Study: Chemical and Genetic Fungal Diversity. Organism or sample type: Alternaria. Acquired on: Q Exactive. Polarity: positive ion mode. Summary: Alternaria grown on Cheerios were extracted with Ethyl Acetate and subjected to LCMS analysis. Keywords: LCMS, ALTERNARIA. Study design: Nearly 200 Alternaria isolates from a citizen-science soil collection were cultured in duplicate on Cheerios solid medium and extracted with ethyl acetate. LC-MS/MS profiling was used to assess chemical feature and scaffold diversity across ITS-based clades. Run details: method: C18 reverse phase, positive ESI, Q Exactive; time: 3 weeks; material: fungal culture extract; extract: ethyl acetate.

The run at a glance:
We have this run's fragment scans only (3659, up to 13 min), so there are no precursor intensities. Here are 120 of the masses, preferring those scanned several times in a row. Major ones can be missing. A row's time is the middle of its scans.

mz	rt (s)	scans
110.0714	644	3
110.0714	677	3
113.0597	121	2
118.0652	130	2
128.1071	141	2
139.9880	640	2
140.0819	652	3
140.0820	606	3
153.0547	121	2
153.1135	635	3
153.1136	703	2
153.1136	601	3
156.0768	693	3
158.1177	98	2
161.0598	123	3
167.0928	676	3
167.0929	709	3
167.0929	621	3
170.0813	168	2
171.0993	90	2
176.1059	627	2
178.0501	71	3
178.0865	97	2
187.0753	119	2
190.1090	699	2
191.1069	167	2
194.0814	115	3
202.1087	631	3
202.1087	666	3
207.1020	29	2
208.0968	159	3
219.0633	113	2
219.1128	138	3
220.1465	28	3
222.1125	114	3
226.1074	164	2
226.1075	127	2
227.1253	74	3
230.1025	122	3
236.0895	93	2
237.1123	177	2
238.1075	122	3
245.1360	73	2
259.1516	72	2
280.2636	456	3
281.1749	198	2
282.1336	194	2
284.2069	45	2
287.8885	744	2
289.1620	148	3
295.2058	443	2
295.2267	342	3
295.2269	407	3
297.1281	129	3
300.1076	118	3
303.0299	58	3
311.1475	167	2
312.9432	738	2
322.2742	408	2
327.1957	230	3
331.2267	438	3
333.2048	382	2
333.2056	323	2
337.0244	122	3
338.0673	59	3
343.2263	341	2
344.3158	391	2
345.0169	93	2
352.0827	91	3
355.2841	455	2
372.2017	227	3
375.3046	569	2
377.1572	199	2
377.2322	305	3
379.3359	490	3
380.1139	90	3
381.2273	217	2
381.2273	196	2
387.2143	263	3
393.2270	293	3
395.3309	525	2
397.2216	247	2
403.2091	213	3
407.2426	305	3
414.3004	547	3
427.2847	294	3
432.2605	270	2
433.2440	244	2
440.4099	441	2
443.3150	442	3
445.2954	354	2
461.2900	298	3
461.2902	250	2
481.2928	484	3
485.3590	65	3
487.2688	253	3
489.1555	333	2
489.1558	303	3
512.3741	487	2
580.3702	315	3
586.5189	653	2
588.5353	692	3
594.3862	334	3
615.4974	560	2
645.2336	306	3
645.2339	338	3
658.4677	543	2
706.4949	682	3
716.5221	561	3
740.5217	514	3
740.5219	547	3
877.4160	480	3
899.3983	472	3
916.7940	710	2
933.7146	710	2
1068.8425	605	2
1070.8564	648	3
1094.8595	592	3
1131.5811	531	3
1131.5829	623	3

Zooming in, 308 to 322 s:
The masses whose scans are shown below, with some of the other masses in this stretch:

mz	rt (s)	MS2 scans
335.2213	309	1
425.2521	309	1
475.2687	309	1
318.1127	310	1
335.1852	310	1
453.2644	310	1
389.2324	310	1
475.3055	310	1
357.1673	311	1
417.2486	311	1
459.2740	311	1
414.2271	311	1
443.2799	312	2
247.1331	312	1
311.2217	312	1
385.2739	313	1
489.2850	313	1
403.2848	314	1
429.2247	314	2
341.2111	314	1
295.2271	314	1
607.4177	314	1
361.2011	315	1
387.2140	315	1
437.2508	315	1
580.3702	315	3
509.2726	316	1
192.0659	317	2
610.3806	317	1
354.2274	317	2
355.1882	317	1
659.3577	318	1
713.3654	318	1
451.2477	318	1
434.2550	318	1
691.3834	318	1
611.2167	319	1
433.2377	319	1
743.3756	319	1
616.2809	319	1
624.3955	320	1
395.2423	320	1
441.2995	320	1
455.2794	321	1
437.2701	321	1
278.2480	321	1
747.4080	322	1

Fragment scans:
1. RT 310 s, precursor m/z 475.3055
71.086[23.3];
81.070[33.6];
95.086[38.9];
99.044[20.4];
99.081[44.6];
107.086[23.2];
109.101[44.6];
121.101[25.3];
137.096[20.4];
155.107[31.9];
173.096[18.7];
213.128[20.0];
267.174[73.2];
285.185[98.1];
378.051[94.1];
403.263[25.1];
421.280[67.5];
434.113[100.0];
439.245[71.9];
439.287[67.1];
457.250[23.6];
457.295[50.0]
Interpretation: Ion formula probably C28H43O6+.
Peaks:
- m/z 71.086 C5H11+
- m/z 81.070 C6H9+
- m/z 95.086 C7H11+
- m/z 99.044 C5H7O2+
- m/z 99.081 C6H11O+
- m/z 107.086 C8H11+
- m/z 109.101 C8H13+
- m/z 121.101 C9H13+
- m/z 137.096 C9H13O+
- m/z 155.107 C9H15O2+
- m/z 173.096 C12H13O+
- m/z 213.128 C15H17O+
- m/z 267.174 C19H23O+
- m/z 285.185 C19H25O2+
- m/z 403.263 C28H35O2+
- m/z 457.295 C28H41O5+

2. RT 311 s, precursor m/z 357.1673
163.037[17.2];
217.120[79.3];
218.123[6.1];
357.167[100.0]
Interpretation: Ion C19H26NaO5+, likely [M+Na]+ of C19H26O5; structure open.
Peaks:
- m/z 163.037 C7H8NaO3+
- m/z 217.120 C12H18NaO2+
- m/z 357.167 C19H26NaO5+ (precursor)

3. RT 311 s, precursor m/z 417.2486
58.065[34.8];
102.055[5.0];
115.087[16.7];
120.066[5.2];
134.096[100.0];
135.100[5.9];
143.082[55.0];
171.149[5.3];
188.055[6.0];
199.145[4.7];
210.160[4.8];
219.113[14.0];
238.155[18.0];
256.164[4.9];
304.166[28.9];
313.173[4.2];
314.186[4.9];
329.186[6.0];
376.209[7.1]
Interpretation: Ion C22H33N4O4+, likely [M+H]+ of C22H32N4O4; structure open. Likely class: Carboxylic acids and derivatives.
Peaks:
- m/z 58.065 C3H8N+
- m/z 102.055 C4H8NO2+
- m/z 115.087 C5H11N2O+
- m/z 120.066 C4H10NO3+
- m/z 134.096 C9H12N+
- m/z 143.082 C6H11N2O2+
- m/z 171.149 C9H19N2O+
- m/z 199.145 C10H19N2O2+
- m/z 210.160 C11H20N3O+
- m/z 219.113 C12H15N2O2+
- m/z 238.155 C12H20N3O2+
- m/z 304.166 C16H22N3O3+
- m/z 314.186 C18H24N3O2+
- m/z 329.186 C19H25N2O3+
Ranked candidates for C22H32N4O4 [M+H]+:
- CC(C)CC1N=C(O)C(C)N(C)C(=O)CN=C(O)C(Cc2ccccc2)N(C)C1=O (0.14)
- CC(C)CC1NC(=O)C(Cc2ccccc2)N(C)C(=O)CNC(=O)C(C)N(C)C1=O (in silico) (0.03)
- something else (0.83)

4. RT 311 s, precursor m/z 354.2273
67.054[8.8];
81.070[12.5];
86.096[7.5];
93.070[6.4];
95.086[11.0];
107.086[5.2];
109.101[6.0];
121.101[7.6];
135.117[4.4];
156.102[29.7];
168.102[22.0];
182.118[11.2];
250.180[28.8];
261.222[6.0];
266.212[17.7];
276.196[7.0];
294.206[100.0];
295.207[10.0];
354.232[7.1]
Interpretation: Ion C19H32NO5+, likely [M+H]+ of C19H31NO5; structure open.
Peaks:
- m/z 67.054 C5H7+
- m/z 81.070 C6H9+
- m/z 86.096 C5H12N+
- m/z 93.070 C7H9+
- m/z 95.086 C7H11+
- m/z 107.086 C8H11+
- m/z 109.101 C8H13+
- m/z 121.101 C9H13+
- m/z 135.117 C10H15+
- m/z 156.102 C8H14NO2+
- m/z 168.102 C9H14NO2+
- m/z 182.118 C10H16NO2+
- m/z 250.180 C15H24NO2+
- m/z 261.222 C18H29O+
- m/z 266.212 C16H28NO2+
- m/z 276.196 C17H26NO2+
- m/z 294.206 C17H28NO3+
- m/z 354.232 C19H32NO5+ (precursor)

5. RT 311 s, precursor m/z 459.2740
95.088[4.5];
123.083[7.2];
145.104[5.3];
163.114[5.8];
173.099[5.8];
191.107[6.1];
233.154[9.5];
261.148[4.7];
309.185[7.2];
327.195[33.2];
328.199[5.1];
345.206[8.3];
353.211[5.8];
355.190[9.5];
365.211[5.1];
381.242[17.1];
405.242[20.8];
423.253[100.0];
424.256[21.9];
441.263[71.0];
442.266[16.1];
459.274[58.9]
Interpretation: The ion is C27H39O6+.
Peaks:
- m/z 191.107 C12H15O2+
- m/z 233.154 C15H21O2+
- m/z 261.148 C16H21O3+
- m/z 309.185 C21H25O2+
- m/z 327.195 C21H27O3+
- m/z 345.206 C21H29O4+
- m/z 353.211 C23H29O3+
- m/z 355.190 C22H27O4+
- m/z 365.211 C24H29O3+
- m/z 381.242 C25H33O3+
- m/z 405.242 C27H33O3+
- m/z 423.253 C27H35O4+
- m/z 441.263 C27H37O5+
- m/z 459.274 C27H39O6+ (precursor)

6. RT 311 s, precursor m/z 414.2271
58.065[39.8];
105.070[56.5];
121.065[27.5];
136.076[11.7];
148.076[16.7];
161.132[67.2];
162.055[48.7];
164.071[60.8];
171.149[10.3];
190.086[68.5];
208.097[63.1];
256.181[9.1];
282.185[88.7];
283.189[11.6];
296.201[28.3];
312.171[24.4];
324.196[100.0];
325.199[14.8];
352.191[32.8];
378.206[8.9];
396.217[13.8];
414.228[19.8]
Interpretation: The ion is C24H32NO5+.
Peaks:
- m/z 58.065 C3H8N+
- m/z 105.070 C8H9+
- m/z 121.065 C8H9O+
- m/z 136.076 C8H10NO+
- m/z 148.076 C9H10NO+
- m/z 161.132 C12H17+
- m/z 162.055 C9H8NO2+
- m/z 164.071 C9H10NO2+
- m/z 190.086 C11H12NO2+
- m/z 208.097 C11H14NO3+
- m/z 282.185 C19H24NO+
- m/z 296.201 C20H26NO+
- m/z 324.196 C21H26NO2+
- m/z 352.191 C22H26NO3+
- m/z 378.206 C24H28NO3+
- m/z 396.217 C24H30NO4+
- m/z 414.228 C24H32NO5+ (precursor)

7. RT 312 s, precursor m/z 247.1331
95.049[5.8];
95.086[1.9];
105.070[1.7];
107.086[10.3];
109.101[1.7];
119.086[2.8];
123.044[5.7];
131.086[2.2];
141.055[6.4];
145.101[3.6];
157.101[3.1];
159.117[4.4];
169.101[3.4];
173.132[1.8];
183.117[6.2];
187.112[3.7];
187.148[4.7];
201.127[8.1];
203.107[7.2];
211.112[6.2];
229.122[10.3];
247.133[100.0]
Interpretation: The ion is C15H19O3+.
Peaks:
- m/z 95.049 C6H7O+
- m/z 95.086 C7H11+
- m/z 105.070 C8H9+
- m/z 107.086 C8H11+
- m/z 109.101 C8H13+
- m/z 119.086 C9H11+
- m/z 123.044 C7H7O2+
- m/z 131.086 C10H11+
- m/z 141.055 C7H9O3+
- m/z 145.101 C11H13+
- m/z 157.101 C12H13+
- m/z 159.117 C12H15+
- m/z 169.101 C13H13+
- m/z 173.132 C13H17+
- m/z 183.117 C14H15+
- m/z 187.112 C13H15O+
- m/z 201.127 C14H17O+
- m/z 203.107 C13H15O2+
- m/z 211.112 C15H15O+
- m/z 229.122 C15H17O2+
- m/z 247.133 C15H19O3+ (precursor)
Ranked candidates for C15H18O3 [M+H]+:
- Zaluzanin C, C=C1C(=O)OC2C1CCC(=C)C1CC(O)C(=C)C12 (0.17)
- something else (0.83)

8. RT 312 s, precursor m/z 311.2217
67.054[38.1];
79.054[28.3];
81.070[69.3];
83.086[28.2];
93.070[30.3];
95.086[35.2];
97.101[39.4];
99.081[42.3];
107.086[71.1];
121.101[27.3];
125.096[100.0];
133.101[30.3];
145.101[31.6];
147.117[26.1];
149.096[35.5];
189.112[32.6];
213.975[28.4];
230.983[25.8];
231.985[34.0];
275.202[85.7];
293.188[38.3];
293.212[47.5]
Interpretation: The ion is C18H31O4+. Likely class: Fatty Acyls.
Peaks:
- m/z 67.054 C5H7+
- m/z 79.054 C6H7+
- m/z 81.070 C6H9+
- m/z 83.086 C6H11+
- m/z 93.070 C7H9+
- m/z 95.086 C7H11+
- m/z 97.101 C7H13+
- m/z 99.081 C6H11O+
- m/z 107.086 C8H11+
- m/z 121.101 C9H13+
- m/z 125.096 C8H13O+
- m/z 133.101 C10H13+
- m/z 145.101 C11H13+
- m/z 147.117 C11H15+
- m/z 149.096 C10H13O+
- m/z 189.112 C9H17O4+
- m/z 275.202 C18H27O2+
- m/z 293.212 C18H29O3+

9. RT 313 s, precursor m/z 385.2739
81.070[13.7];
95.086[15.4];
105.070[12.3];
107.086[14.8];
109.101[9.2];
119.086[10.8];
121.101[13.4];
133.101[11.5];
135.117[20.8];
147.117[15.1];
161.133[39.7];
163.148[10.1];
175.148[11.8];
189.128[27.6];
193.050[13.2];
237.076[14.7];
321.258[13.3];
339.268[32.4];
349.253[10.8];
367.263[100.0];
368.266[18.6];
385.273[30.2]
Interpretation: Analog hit: Methyl Deoxycholate | COC(=O)CCC(C)C1CCC2C3CCC4CC(O)CCC4(C)C3CC(O)C12C | [M+H-H2O]+ | delta -4.0313 | -H4. That gives C25H37O3+. The link is tentative.
Peaks:
- m/z 81.070 C6H9+
- m/z 95.086 C7H11+
- m/z 105.070 C8H9+
- m/z 107.086 C8H11+
- m/z 109.101 C8H13+
- m/z 119.086 C9H11+
- m/z 121.101 C9H13+
- m/z 133.101 C10H13+
- m/z 135.117 C10H15+
- m/z 147.117 C11H15+
- m/z 161.133 C12H17+
- m/z 163.148 C12H19+
- m/z 175.148 C13H19+
- m/z 321.258 C24H33+
- m/z 339.268 C24H35O+
- m/z 367.263 C25H35O2+
- m/z 385.273 C25H37O3+ (precursor)

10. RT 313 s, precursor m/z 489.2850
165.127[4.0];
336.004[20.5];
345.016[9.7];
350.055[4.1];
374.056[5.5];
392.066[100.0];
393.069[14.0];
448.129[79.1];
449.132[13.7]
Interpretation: The ion is C28H41O7+. A better scan would help confirm this. Much of the strong signal is not assigned to this ion.

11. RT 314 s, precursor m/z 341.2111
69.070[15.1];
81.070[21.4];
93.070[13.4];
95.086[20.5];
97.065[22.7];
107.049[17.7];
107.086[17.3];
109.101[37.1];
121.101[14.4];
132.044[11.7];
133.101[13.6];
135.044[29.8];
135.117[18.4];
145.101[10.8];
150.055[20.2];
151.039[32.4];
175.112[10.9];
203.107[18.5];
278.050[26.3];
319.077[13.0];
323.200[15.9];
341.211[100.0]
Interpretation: The ion is C22H29O3+.
Peaks:
- m/z 69.070 C5H9+
- m/z 81.070 C6H9+
- m/z 93.070 C7H9+
- m/z 95.086 C7H11+
- m/z 97.065 C6H9O+
- m/z 107.049 C7H7O+
- m/z 107.086 C8H11+
- m/z 109.101 C8H13+
- m/z 121.101 C9H13+
- m/z 133.101 C10H13+
- m/z 135.044 C8H7O2+
- m/z 135.117 C10H15+
- m/z 145.101 C11H13+
- m/z 151.039 C8H7O3+
- m/z 175.112 C12H15O+
- m/z 203.107 C13H15O2+
- m/z 323.200 C22H27O2+
- m/z 341.211 C22H29O3+ (precursor)

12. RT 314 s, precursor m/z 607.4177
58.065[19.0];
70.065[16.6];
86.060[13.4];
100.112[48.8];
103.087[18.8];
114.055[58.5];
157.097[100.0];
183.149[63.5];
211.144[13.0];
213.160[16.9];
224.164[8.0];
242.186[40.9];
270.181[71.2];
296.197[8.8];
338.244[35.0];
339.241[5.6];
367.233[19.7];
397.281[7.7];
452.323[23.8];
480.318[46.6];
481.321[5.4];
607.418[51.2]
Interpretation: Ion C31H55N6O6+, likely [M+H]+ of C31H54N6O6; structure open.
Peaks:
- m/z 58.065 C3H8N+
- m/z 70.065 C4H8N+
- m/z 86.060 C4H8NO+
- m/z 100.112 C6H14N+
- m/z 103.087 C4H11N2O+
- m/z 114.055 C5H8NO2+
- m/z 157.097 C7H13N2O2+
- m/z 183.149 C10H19N2O+
- m/z 211.144 C11H19N2O2+
- m/z 213.160 C11H21N2O2+
- m/z 224.164 C13H22NO2+
- m/z 242.186 C12H24N3O2+
- m/z 270.181 C13H24N3O3+
- m/z 296.197 C15H26N3O3+
- m/z 338.244 C18H32N3O3+
- m/z 367.233 C18H31N4O4+
- m/z 397.281 C20H37N4O4+
- m/z 452.323 C23H42N5O4+
- m/z 480.318 C24H42N5O5+
- m/z 607.418 C31H55N6O6+ (precursor)

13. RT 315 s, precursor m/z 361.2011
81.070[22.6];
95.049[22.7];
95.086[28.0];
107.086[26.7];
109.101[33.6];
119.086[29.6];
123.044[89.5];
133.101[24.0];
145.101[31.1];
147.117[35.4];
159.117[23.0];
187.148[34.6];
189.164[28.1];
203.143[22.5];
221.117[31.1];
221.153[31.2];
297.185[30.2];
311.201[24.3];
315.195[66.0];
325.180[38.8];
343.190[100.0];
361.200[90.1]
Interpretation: The ion is C21H29O5+. Likely class: Prenol lipids.
Peaks:
- m/z 81.070 C6H9+
- m/z 95.049 C6H7O+
- m/z 95.086 C7H11+
- m/z 107.086 C8H11+
- m/z 109.101 C8H13+
- m/z 119.086 C9H11+
- m/z 123.044 C7H7O2+
- m/z 133.101 C10H13+
- m/z 145.101 C11H13+
- m/z 147.117 C11H15+
- m/z 159.117 C12H15+
- m/z 187.148 C14H19+
- m/z 189.164 C14H21+
- m/z 203.143 C14H19O+
- m/z 221.117 C13H17O3+
- m/z 221.153 C14H21O2+
- m/z 297.185 C20H25O2+
- m/z 315.195 C20H27O3+
- m/z 325.180 C21H25O3+
- m/z 343.190 C21H27O4+
- m/z 361.200 C21H29O5+ (precursor)

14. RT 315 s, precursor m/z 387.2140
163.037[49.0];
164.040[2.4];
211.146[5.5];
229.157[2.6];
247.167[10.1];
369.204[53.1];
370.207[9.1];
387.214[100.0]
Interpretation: Ion C21H32NaO5+, likely [M+Na]+ of C21H32O5; structure open.
Peaks:
- m/z 163.037 C7H8NaO3+
- m/z 229.157 C14H22NaO+
- m/z 247.167 C14H24NaO2+
- m/z 369.204 C21H30NaO4+
- m/z 387.214 C21H32NaO5+ (precursor)

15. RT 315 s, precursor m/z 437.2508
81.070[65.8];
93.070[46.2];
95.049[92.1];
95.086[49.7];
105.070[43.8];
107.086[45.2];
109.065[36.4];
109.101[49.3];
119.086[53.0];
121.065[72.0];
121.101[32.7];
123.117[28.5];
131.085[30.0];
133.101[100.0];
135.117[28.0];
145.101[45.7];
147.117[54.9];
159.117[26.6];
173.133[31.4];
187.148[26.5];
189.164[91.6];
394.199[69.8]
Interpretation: Small ions: 173.133 C13H17+, 159.117 C12H15+, 147.117 C11H15+, 145.101 C11H13+, 135.117 C10H15+, 133.101 C10H13+, 131.085 C10H11+, 123.117 C9H15+, 121.101 C9H13+, 121.065 C8H9O+, 119.086 C9H11+, 109.101 C8H13+, 109.065 C7H9O+, 107.086 C8H11+, 105.070 C8H9+, 95.086 C7H11+, 95.049 C6H7O+, 93.070 C7H9+, 81.070 C6H9+. Formula candidates: C22H38NaO7+, score 0.26. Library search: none.

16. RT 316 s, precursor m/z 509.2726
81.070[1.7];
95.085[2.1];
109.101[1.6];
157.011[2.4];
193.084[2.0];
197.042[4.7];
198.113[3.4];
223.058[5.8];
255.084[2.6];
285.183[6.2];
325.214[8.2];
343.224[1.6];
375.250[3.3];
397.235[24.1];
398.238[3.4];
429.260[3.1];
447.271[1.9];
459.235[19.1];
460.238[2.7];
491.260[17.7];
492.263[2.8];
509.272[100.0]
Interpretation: Ion C25H42NaO9+, likely [M+Na]+ of C25H42O9; structure open.
Peaks:
- m/z 81.070 C6H9+
- m/z 95.085 C7H11+
- m/z 109.101 C8H13+
- m/z 157.011 C4H6NaO5+
- m/z 193.084 C9H14NaO3+
- m/z 197.042 C7H10NaO5+
- m/z 223.058 C9H12NaO5+
- m/z 255.084 C10H16NaO6+
- m/z 285.183 C17H26NaO2+
- m/z 325.214 C20H30NaO2+
- m/z 343.224 C20H32NaO3+
- m/z 375.250 C21H36NaO4+
- m/z 447.271 C24H40NaO6+
- m/z 491.260 C25H40NaO8+
- m/z 509.272 C25H42NaO9+ (precursor)

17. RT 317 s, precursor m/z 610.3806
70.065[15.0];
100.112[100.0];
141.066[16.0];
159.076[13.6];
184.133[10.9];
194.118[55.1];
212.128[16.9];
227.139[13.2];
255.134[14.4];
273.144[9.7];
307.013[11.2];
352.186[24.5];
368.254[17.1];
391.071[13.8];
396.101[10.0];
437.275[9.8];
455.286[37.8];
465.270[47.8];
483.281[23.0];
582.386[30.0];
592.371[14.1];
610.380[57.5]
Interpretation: Ion C30H52N5O8+, likely [M+H]+ of C30H51N5O8; structure open. Likely class: Peptidomimetics.
Peaks:
- m/z 70.065 C4H8N+
- m/z 100.112 C6H14N+
- m/z 141.066 C6H9N2O2+
- m/z 159.076 C6H11N2O3+
- m/z 184.133 C10H18NO2+
- m/z 194.118 C11H16NO2+
- m/z 212.128 C11H18NO3+
- m/z 227.139 C11H19N2O3+
- m/z 255.134 C12H19N2O4+
- m/z 273.144 C12H21N2O5+
- m/z 352.186 C17H26N3O5+
- m/z 368.254 C19H34N3O4+
- m/z 437.275 C22H37N4O5+
- m/z 455.286 C22H39N4O6+
- m/z 465.270 C23H37N4O6+
- m/z 483.281 C23H39N4O7+
- m/z 582.386 C29H52N5O7+
- m/z 592.371 C30H50N5O7+
- m/z 610.380 C30H52N5O8+ (precursor)

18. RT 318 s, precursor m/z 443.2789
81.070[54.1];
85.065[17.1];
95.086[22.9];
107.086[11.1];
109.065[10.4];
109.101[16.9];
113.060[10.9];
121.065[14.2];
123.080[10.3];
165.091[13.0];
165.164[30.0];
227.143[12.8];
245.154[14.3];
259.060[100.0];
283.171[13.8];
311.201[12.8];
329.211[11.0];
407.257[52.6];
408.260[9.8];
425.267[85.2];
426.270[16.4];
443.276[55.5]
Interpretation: Small ions: 165.164 C12H21+, 123.080 C8H11O+, 121.065 C8H9O+, 113.060 C6H9O2+, 109.101 C8H13+, 109.065 C7H9O+, 107.086 C8H11+, 95.086 C7H11+, 85.065 C5H9O+, 81.070 C6H9+. No formula scored well. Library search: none.

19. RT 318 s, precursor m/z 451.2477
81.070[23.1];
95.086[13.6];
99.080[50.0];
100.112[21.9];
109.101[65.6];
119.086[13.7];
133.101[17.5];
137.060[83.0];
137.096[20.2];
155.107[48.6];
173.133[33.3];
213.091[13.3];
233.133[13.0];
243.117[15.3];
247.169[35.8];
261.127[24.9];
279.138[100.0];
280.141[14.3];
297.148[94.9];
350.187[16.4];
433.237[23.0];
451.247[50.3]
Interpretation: The ion is C28H35O5+.
Peaks:
- m/z 81.070 C6H9+
- m/z 95.086 C7H11+
- m/z 99.080 C6H11O+
- m/z 109.101 C8H13+
- m/z 119.086 C9H11+
- m/z 133.101 C10H13+
- m/z 137.060 C8H9O2+
- m/z 137.096 C9H13O+
- m/z 155.107 C9H15O2+
- m/z 173.133 C13H17+
- m/z 213.091 C14H13O2+
- m/z 233.133 C18H17+
- m/z 243.117 C19H15+
- m/z 247.169 C16H23O2+
- m/z 261.127 C19H17O+
- m/z 279.138 C19H19O2+
- m/z 297.148 C19H21O3+
- m/z 350.187 C23H26O3+•
- m/z 433.237 C28H33O4+
- m/z 451.247 C28H35O5+ (precursor)

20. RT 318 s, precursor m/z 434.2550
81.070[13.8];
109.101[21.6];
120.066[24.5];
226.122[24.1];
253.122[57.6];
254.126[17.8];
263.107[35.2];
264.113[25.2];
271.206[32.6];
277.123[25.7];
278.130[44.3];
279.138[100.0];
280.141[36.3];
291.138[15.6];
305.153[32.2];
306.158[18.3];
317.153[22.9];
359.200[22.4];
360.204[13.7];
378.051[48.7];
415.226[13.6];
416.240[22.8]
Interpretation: Ion formula probably C24H36NO6+. A better scan would help confirm this. Much of the strong signal is not assigned to this ion.

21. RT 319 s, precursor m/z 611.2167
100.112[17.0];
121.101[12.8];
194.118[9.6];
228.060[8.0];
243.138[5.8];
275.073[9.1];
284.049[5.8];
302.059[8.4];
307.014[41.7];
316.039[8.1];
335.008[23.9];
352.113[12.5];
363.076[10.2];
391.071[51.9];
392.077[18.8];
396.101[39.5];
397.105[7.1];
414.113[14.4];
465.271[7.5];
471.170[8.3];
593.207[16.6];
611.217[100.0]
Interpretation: Ion C33H34F3N2O4S+; neutral C33H33F3N2O4S, RDBE 17; structure open.
Peaks:
- m/z 100.112 C6H14N+
- m/z 121.101 C9H13+
- m/z 194.118 C11H16NO2+
- m/z 352.113 C24H15FNO+
- m/z 363.076 C21H13F2N2S+
- m/z 396.101 C20H19F3O3S+•
- m/z 465.271 C32H34FN2+
- m/z 593.207 C33H32F3N2O3S+
- m/z 611.217 C33H34F3N2O4S+ (precursor)

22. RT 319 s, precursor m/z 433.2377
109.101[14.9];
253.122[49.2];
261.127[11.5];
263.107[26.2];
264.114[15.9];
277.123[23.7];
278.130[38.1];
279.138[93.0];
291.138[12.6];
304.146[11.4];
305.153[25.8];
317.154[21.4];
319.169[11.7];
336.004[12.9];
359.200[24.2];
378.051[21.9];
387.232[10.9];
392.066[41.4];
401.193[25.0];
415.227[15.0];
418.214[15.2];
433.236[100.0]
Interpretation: Ion formula probably C28H33O4+. This ion alone may not settle the call.
Peaks:
- m/z 109.101 C8H13+
- m/z 253.122 C17H17O2+
- m/z 261.127 C19H17O+
- m/z 263.107 C18H15O2+
- m/z 264.114 C18H16O2+•
- m/z 277.123 C19H17O2+
- m/z 278.130 C19H18O2+•
- m/z 279.138 C19H19O2+
- m/z 291.138 C20H19O2+
- m/z 304.146 C21H20O2+•
- m/z 305.153 C21H21O2+
- m/z 317.154 C22H21O2+
- m/z 319.169 C22H23O2+
- m/z 359.200 C25H27O2+
- m/z 387.232 C27H31O2+
- m/z 415.227 C28H31O3+
- m/z 418.214 C27H30O4+•
- m/z 433.236 C28H33O4+ (precursor)

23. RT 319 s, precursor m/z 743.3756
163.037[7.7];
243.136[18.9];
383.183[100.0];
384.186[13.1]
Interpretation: Ion formula probably C42H56NaO10+. Likely class: Naphthopyrans.
Peaks:
- m/z 163.037 C7H8NaO3+
- m/z 243.136 C14H20NaO2+
- m/z 383.183 C21H28NaO5+

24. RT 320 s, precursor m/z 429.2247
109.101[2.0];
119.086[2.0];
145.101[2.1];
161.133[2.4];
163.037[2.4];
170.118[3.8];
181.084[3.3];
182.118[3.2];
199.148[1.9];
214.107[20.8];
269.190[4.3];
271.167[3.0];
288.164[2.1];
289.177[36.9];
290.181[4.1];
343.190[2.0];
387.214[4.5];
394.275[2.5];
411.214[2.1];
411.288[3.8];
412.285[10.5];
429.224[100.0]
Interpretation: Ion C23H34NaO6+, likely [M+Na]+ of C23H34O6; structure open.
Peaks:
- m/z 109.101 C8H13+
- m/z 119.086 C9H11+
- m/z 145.101 C11H13+
- m/z 161.133 C12H17+
- m/z 163.037 C7H8NaO3+
- m/z 181.084 C8H14NaO3+
- m/z 199.148 C15H19+
- m/z 269.190 C19H25O+
- m/z 271.167 C16H24NaO2+
- m/z 289.177 C16H26NaO3+
- m/z 343.190 C21H27O4+
- m/z 387.214 C21H32NaO5+
- m/z 411.214 C23H32NaO5+
- m/z 429.224 C23H34NaO6+ (precursor)

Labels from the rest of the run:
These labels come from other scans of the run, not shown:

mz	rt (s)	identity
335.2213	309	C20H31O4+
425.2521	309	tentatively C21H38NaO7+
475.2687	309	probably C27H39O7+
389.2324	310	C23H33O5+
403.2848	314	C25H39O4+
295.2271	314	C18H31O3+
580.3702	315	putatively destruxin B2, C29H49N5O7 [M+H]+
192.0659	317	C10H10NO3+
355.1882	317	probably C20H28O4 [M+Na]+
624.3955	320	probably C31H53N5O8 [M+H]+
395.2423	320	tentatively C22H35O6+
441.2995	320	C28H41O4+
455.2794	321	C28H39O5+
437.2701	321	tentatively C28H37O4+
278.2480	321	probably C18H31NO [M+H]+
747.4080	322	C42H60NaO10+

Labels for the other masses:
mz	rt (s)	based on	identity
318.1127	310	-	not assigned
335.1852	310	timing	probably [M+H]+ of the molecule that gives 357.1673 (C19H26O5)
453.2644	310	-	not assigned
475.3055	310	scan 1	tentatively C28H43O6+
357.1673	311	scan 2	probably C19H26O5 [M+Na]+
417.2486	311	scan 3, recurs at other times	probably C22H32N4O4 [M+H]+ (perhaps background, or a peak's tail)
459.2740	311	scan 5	C27H39O6+
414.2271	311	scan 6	C24H32NO5+
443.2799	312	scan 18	not assigned
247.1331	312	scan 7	C15H19O3+
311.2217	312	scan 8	C18H31O4+
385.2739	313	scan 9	C25H37O3+
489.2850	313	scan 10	probably C28H41O7+ (the spectrum may be mixed)
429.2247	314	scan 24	probably C23H34O6 [M+Na]+
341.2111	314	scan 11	C22H29O3+
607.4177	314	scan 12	probably C31H54N6O6 [M+H]+
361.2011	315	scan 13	C21H29O5+
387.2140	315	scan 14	probably C21H32O5 [M+Na]+
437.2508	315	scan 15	not assigned
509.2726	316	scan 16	probably C25H42O9 [M+Na]+
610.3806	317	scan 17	probably C30H51N5O8 [M+H]+
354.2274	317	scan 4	probably C19H31NO5 [M+H]+
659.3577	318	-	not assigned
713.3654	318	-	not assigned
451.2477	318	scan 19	C28H35O5+
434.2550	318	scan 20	tentatively C24H36NO6+ (the spectrum may be mixed)
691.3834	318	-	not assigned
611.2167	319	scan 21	C33H34F3N2O4S+
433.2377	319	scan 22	tentatively C28H33O4+
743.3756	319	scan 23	tentatively C42H56NaO10+
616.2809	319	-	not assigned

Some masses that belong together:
- At 311 s, 2 masses probably come from one molecule, C19H26O5: 357.1673 [M+Na]+ and 335.1852 [M+H]+.